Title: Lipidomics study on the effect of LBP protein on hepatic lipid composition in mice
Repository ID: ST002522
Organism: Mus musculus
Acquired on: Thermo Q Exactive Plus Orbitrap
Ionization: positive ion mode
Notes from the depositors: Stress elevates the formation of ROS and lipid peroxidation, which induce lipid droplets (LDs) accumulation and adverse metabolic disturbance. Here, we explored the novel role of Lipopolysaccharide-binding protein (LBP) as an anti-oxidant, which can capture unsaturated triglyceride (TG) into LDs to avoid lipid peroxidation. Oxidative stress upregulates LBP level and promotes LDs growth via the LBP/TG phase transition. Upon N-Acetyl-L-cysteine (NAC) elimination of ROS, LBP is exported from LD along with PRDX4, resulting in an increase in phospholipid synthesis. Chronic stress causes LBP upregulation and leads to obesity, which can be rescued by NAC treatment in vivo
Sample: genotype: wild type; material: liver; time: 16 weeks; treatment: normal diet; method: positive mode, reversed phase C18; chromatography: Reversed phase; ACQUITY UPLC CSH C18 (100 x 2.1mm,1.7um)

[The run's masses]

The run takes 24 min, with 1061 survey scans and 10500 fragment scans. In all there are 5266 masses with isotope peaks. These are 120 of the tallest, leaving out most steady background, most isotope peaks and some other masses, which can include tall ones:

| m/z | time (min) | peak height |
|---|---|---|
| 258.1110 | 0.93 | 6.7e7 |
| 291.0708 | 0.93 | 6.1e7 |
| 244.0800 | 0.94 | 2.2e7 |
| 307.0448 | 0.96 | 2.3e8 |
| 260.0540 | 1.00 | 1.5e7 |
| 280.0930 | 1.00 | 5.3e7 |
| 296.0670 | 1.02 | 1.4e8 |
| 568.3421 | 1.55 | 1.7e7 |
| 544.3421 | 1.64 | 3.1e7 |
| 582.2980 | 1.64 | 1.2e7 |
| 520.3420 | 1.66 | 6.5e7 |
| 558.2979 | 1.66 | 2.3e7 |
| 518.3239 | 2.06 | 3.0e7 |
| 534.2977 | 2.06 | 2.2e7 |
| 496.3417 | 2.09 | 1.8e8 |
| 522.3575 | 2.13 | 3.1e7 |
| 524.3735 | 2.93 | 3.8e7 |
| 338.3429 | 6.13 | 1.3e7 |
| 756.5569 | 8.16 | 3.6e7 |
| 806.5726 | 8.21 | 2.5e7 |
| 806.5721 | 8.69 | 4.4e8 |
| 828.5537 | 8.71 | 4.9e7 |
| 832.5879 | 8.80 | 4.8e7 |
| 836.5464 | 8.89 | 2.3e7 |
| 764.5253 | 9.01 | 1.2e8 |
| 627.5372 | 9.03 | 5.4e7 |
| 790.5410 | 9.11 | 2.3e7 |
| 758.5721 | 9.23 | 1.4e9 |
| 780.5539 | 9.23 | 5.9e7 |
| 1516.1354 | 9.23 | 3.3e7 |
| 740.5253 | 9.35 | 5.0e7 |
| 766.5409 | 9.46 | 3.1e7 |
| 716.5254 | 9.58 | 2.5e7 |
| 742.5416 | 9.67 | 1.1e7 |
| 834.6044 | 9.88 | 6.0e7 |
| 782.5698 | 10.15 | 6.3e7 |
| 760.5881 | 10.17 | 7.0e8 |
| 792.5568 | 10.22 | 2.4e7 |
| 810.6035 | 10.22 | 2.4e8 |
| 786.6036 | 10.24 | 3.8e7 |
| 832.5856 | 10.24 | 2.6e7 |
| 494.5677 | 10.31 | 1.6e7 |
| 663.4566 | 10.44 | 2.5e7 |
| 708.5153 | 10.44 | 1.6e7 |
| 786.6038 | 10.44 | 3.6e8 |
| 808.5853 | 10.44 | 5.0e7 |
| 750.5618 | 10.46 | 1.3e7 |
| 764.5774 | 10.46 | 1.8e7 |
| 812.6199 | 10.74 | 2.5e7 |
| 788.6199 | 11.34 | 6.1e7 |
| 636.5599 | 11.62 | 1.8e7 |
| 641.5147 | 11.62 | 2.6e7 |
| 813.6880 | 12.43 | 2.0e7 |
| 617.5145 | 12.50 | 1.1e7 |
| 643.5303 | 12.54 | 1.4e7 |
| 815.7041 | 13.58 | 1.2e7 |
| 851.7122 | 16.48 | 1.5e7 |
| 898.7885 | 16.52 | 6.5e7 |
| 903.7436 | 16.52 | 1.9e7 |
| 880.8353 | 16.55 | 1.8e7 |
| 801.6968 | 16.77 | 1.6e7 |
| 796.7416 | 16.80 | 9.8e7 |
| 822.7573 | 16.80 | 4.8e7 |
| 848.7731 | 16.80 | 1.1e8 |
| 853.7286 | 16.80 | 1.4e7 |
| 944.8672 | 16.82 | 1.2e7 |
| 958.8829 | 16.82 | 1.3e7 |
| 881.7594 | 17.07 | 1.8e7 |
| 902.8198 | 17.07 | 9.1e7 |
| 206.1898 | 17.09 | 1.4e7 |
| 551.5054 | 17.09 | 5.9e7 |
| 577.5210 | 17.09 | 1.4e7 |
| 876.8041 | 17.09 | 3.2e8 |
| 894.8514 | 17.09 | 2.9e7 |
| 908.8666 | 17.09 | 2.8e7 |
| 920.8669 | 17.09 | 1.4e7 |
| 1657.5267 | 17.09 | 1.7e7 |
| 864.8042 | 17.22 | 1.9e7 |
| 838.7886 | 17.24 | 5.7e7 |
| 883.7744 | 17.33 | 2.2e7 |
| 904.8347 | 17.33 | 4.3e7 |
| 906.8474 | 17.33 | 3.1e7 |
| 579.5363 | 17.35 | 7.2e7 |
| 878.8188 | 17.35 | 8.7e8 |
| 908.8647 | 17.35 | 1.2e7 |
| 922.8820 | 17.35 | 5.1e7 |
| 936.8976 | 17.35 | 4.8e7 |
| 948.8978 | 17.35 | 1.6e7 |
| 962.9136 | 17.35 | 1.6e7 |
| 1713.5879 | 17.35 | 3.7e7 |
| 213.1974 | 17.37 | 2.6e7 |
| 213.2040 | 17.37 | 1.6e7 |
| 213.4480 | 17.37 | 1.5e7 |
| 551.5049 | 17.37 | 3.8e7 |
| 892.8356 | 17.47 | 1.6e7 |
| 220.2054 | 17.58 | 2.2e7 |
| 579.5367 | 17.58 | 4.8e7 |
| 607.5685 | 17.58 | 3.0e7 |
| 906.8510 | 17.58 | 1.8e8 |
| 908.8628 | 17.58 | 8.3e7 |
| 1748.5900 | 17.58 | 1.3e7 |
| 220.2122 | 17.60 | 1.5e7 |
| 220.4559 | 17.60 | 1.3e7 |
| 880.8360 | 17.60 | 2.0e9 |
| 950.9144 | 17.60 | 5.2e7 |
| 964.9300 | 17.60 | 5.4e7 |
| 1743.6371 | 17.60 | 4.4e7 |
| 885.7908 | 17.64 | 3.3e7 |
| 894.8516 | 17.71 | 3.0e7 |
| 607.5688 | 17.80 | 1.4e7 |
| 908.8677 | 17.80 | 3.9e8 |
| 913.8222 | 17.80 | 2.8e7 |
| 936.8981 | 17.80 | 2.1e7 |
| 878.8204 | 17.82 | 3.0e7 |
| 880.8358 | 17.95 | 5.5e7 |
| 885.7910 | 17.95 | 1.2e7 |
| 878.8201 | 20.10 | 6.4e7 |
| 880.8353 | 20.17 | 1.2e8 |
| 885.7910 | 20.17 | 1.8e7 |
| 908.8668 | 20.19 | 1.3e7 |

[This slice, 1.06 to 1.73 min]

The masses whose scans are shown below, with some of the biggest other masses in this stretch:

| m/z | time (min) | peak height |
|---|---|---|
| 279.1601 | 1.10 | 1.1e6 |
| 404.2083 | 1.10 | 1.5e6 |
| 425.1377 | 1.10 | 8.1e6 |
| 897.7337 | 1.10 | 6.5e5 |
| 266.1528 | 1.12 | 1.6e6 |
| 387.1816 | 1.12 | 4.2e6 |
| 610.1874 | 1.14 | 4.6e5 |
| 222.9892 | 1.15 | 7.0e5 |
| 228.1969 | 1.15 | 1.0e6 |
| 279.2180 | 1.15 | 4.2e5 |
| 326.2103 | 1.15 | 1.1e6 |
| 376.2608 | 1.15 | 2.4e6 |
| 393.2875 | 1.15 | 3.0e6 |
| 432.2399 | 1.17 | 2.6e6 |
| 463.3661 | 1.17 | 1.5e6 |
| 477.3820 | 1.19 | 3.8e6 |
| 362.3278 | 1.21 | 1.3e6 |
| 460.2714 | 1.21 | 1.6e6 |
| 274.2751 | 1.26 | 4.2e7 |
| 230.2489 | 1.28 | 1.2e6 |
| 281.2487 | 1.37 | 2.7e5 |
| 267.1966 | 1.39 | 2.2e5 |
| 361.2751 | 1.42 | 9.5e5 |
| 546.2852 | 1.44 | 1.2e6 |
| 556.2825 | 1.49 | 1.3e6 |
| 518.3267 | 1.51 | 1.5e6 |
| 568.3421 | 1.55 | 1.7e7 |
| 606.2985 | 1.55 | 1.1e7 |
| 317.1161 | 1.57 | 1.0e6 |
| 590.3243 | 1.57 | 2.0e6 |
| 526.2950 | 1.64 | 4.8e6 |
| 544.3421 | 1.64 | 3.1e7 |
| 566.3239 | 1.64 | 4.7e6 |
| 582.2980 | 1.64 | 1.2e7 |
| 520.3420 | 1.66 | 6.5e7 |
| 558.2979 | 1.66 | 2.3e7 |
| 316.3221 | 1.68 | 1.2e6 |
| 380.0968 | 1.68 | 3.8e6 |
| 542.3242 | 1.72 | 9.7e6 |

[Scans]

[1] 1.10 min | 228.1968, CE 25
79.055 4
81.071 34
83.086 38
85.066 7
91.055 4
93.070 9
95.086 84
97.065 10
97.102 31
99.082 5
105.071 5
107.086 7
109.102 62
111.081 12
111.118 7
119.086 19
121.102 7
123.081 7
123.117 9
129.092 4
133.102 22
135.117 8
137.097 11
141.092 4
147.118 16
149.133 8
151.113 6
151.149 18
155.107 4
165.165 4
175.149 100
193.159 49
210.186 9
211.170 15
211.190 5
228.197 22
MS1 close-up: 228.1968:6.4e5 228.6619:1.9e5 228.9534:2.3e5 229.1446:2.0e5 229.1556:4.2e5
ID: Composition C13H26NO2+; not identified further. Estimated probability 1.00. Likely class: Fatty Acyls.
Peak assignments:
- 79.055 C6H7+
- 81.071 C6H9+
- 83.086 C6H11+
- 85.066 C5H9O+
- 91.055 C7H7+
- 93.070 C7H9+
- 95.086 C7H11+
- 97.065 C6H9O+
- 97.102 C7H13+
- 99.082 C6H11O+
- 105.071 C8H9+
- 107.086 C8H11+
- 109.102 C8H13+
- 111.081 C7H11O+
- 111.118 C8H15+
- 119.086 C9H11+
- 121.102 C9H13+
- 123.081 C8H11O+
- 123.117 C9H15+
- 129.092 C7H13O2+ (C6H13N lost)
- 133.102 C10H13+
- 135.117 C10H15+
- 141.092 C8H13O2+ (C5H13N lost)
- 147.118 C11H15+
- 149.133 C11H17+
- 151.113 C10H15O+
- 151.149 C11H19+ (C2H7NO2 lost)
- 155.107 C9H15O2+ (C4H11N lost)
- 175.149 C13H19+ (2 H2O + NH3 lost)
- 211.170 C13H23O2+ (NH3 lost)
- 228.197 C13H26NO2+ precursor

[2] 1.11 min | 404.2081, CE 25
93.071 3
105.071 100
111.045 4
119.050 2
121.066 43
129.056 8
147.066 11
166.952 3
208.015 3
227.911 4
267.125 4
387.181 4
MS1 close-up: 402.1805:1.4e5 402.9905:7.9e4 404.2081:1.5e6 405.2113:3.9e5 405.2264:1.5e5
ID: Ion C22H30NO6+, likely [M+NH4]+ of C22H26O6; structure open. Estimated probability 0.95.
Peak assignments:
- 105.071 C8H9+
- 111.045 C6H7O2+
- 121.066 C8H9O+
- 129.056 C6H9O3+
- 147.066 C6H11O4+
- 267.125 C14H19O5+
Candidates for C22H26O6 [M+NH4]+, with the chance of each:
- Cc1ccc(C2OC3COC(c4ccc(C)cc4)OC3C(C(O)CO)O2)cc1 (47%)
- Cc1ccc(C2OCC(C(O)C(O)C3COC(c4ccc(C)cc4)O3)O2)cc1 (9%)
- Cc1ccccc1C1OC2COC(c3ccccc3C)OC2C(C(O)CO)O1 (4%)
- Cc1ccc(C2OCC(C3OC(c4ccc(C)cc4)OC3C(O)CO)O2)cc1 (3%)
- not listed (37%)

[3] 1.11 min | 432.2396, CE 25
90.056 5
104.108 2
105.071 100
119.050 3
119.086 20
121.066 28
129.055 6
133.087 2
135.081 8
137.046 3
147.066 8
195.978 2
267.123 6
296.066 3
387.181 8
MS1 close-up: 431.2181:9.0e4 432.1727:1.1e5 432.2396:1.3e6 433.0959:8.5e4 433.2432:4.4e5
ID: Ion C24H34NO6+, likely [M+NH4]+ of C24H30O6; structure open. Estimated probability 0.94.
Peak assignments:
- 105.071 C8H9+
- 119.086 C9H11+
- 121.066 C8H9O+
- 129.055 C6H9O3+
- 135.081 C9H11O+
- 147.066 C6H11O4+

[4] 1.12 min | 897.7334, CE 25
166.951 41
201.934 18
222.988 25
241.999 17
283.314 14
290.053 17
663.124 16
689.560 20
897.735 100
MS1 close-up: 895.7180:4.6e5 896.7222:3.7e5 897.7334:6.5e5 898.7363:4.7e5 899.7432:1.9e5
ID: Tentative composition C55H102KO6+. Another ion of the same compound would help confirm this.

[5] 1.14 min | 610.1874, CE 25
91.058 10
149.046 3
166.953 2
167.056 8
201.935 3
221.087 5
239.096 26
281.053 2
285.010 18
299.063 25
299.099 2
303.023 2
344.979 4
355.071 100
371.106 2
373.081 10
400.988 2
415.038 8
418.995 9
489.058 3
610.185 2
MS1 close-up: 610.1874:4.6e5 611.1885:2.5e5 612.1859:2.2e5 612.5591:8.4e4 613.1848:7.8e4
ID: Reads as siloxane background ion. Estimated probability 0.95.

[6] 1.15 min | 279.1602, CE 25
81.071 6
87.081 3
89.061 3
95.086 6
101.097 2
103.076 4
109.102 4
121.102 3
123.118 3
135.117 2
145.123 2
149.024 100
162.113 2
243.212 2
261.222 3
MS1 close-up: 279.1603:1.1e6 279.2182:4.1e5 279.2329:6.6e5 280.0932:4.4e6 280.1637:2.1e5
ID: Ion C16H23O4+, likely [M+H]+ of C16H22O4; structure open. Estimated probability 1.00. Likely class: Benzene and substituted derivatives. The spectrum may be mixed.
Peak assignments:
- 81.071 C6H9+
- 95.086 C7H11+
- 109.102 C8H13+
- 149.024 C8H5O3+

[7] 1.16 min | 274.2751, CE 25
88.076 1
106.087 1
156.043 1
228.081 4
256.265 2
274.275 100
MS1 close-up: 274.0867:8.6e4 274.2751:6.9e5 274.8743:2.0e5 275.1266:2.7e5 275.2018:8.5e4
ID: Composition C16H36NO2+; not identified further.

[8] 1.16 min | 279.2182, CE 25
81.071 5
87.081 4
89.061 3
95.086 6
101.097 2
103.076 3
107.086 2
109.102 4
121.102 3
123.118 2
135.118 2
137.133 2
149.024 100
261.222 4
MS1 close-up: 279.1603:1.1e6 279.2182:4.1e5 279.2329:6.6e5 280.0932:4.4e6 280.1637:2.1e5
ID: Tentative composition C14H31O5+. The call may need more than this one scan. The spectrum may be mixed.

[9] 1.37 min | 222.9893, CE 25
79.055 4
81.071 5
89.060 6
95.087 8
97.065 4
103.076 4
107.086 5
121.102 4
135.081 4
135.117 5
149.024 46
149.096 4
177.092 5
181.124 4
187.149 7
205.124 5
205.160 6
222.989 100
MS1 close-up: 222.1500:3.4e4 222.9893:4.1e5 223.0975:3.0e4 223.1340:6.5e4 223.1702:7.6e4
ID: No formula scored well. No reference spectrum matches.

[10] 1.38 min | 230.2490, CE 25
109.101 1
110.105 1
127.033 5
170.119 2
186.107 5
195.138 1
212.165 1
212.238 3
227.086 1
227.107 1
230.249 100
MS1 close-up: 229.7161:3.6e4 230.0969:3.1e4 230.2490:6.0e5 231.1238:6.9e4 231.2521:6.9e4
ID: Tentative composition C14H32NO+.

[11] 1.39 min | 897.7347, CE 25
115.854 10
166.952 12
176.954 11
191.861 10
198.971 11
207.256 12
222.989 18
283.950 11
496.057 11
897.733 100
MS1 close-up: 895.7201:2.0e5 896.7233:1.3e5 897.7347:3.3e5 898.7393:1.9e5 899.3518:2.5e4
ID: Composition C55H102KO6+; not identified further. Another ion of the same compound would help confirm this.

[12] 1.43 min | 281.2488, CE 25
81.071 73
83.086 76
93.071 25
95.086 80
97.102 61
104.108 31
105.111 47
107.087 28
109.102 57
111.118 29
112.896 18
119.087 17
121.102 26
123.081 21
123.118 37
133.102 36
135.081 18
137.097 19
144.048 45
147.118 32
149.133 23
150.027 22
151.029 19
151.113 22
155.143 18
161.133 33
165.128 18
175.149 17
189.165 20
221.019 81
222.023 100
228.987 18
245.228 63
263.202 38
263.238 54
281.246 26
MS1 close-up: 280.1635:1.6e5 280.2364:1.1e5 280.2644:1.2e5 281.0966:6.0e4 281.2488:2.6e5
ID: Composition C18H33O2+; not identified further. Estimated probability 0.99.
Peak assignments:
- 81.071 C6H9+
- 83.086 C6H11+
- 93.071 C7H9+
- 95.086 C7H11+
- 97.102 C7H13+
- 107.087 C8H11+
- 109.102 C8H13+
- 111.118 C8H15+
- 119.087 C9H11+
- 121.102 C9H13+
- 123.081 C8H11O+
- 123.118 C9H15+
- 133.102 C10H13+
- 135.081 C9H11O+
- 137.097 C9H13O+
- 147.118 C11H15+
- 149.133 C11H17+
- 151.113 C10H15O+
- 155.143 C10H19O+
- 165.128 C11H17O+
- 245.228 C18H29+ (2 H2O lost)

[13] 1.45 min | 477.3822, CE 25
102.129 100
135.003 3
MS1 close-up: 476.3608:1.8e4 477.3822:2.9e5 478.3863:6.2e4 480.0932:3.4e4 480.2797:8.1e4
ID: By mass alone: 102.129 C6H16N+. Ranked ion formulas (unconfirmed): C27H49N4O3+, score 0.13. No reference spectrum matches.

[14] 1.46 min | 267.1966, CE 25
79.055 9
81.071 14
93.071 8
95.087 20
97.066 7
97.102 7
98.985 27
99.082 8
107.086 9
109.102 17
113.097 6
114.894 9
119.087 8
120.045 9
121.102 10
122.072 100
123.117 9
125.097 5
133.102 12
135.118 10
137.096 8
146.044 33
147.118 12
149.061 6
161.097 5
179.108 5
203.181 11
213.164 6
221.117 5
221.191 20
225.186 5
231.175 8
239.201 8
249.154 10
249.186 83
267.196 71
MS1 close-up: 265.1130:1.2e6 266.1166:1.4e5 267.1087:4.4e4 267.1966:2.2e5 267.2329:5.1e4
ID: Tentative composition C16H27O3+. The call may need more than this one scan.

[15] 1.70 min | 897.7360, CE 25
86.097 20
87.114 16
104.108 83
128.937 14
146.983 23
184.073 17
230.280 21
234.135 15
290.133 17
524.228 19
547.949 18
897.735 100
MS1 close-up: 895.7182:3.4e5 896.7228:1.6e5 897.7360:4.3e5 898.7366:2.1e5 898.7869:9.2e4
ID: By mass alone: 104.108 C5H14NO+, 86.097 C5H12N+. Possible markers: 104.108 (choline). No formula scored well. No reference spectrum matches.

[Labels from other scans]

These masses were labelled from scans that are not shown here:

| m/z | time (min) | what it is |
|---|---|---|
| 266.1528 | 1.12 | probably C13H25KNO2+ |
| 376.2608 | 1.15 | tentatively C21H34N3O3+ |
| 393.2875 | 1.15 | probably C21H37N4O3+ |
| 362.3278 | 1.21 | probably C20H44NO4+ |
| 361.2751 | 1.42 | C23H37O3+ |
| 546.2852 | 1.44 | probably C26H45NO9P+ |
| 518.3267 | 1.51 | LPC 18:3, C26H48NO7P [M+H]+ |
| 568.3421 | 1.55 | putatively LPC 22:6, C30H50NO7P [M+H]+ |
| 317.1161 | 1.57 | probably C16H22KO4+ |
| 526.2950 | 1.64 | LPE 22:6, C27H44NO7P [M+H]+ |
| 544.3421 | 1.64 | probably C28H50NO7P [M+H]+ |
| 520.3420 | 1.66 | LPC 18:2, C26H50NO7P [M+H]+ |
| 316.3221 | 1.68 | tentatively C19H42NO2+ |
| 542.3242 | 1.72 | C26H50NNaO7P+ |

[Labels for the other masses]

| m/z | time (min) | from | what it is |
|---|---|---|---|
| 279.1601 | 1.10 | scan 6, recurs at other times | probably C16H22O4 [M+H]+ (the spectrum may be mixed) (perhaps background, or a peak's tail) |
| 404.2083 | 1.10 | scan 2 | probably C22H26O6 [M+NH4]+ |
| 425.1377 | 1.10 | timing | probably [M+K]+ of the molecule that gives 404.2083 (C22H26O6) |
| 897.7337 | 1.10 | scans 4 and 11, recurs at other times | tentatively C55H102KO6+ (perhaps background, or a peak's tail) |
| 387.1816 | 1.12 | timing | probably [M+H]+ of the molecule that gives 404.2083 (C22H26O6) |
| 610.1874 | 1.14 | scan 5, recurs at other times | probably a siloxane background ion (perhaps background, or a peak's tail) |
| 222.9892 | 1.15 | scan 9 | unlabelled |
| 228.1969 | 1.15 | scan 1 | C13H26NO2+ |
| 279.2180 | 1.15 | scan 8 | tentatively C14H31O5+ (the spectrum may be mixed) |
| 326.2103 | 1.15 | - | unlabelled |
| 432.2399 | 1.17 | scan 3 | probably C24H30O6 [M+NH4]+ |
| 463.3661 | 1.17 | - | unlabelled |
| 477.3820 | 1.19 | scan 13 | unlabelled |
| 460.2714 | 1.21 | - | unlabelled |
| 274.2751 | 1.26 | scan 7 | probably C16H36NO2+ |
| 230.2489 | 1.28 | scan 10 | tentatively C14H32NO+ |
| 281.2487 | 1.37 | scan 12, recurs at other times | C18H33O2+ (perhaps background, or a peak's tail) |
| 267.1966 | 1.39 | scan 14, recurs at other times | tentatively C16H27O3+ (perhaps background, or a peak's tail) |
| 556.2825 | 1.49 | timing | probably [M+K]+ of the molecule that gives 518.3267 (LPC 18:3) |
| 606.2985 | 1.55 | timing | probably [M+K]+ of the molecule that gives 568.3421 (putatively LPC 22:6) |
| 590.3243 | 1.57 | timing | probably [M+Na]+ of the molecule that gives 568.3421 (putatively LPC 22:6) |
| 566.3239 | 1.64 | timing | probably [M+Na]+ of the molecule that gives 544.3421 (C28H50NO7P) |
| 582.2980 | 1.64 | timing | probably [M+K]+ of the molecule that gives 544.3421 (C28H50NO7P) |
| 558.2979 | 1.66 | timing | probably [M+K]+ of the molecule that gives 520.3420 (LPC 18:2) |
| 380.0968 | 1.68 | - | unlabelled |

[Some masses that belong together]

- At 1.10 min, 3 masses probably come from one molecule, C22H26O6: 404.2083 [M+NH4]+, 387.1816 [M+H]+ and 425.1377 [M+K]+.
- At 1.51 min, 2 masses probably come from one molecule, LPC 18:3 (C26H48NO7P): 518.3267 [M+H]+ and 556.2825 [M+K]+.
- At 1.55 min, 3 masses probably come from one molecule, putatively LPC 22:6 (C30H50NO7P): 568.3421 [M+H]+, 590.3243 [M+Na]+ and 606.2985 [M+K]+.
- At 1.64 min, 3 masses probably come from one molecule, C28H50NO7P: 544.3421 [M+H]+, 566.3239 [M+Na]+ and 582.2980 [M+K]+.
- At 1.66 min, 2 masses probably come from one molecule, LPC 18:2 (C26H50NO7P): 520.3420 [M+H]+ and 558.2979 [M+K]+.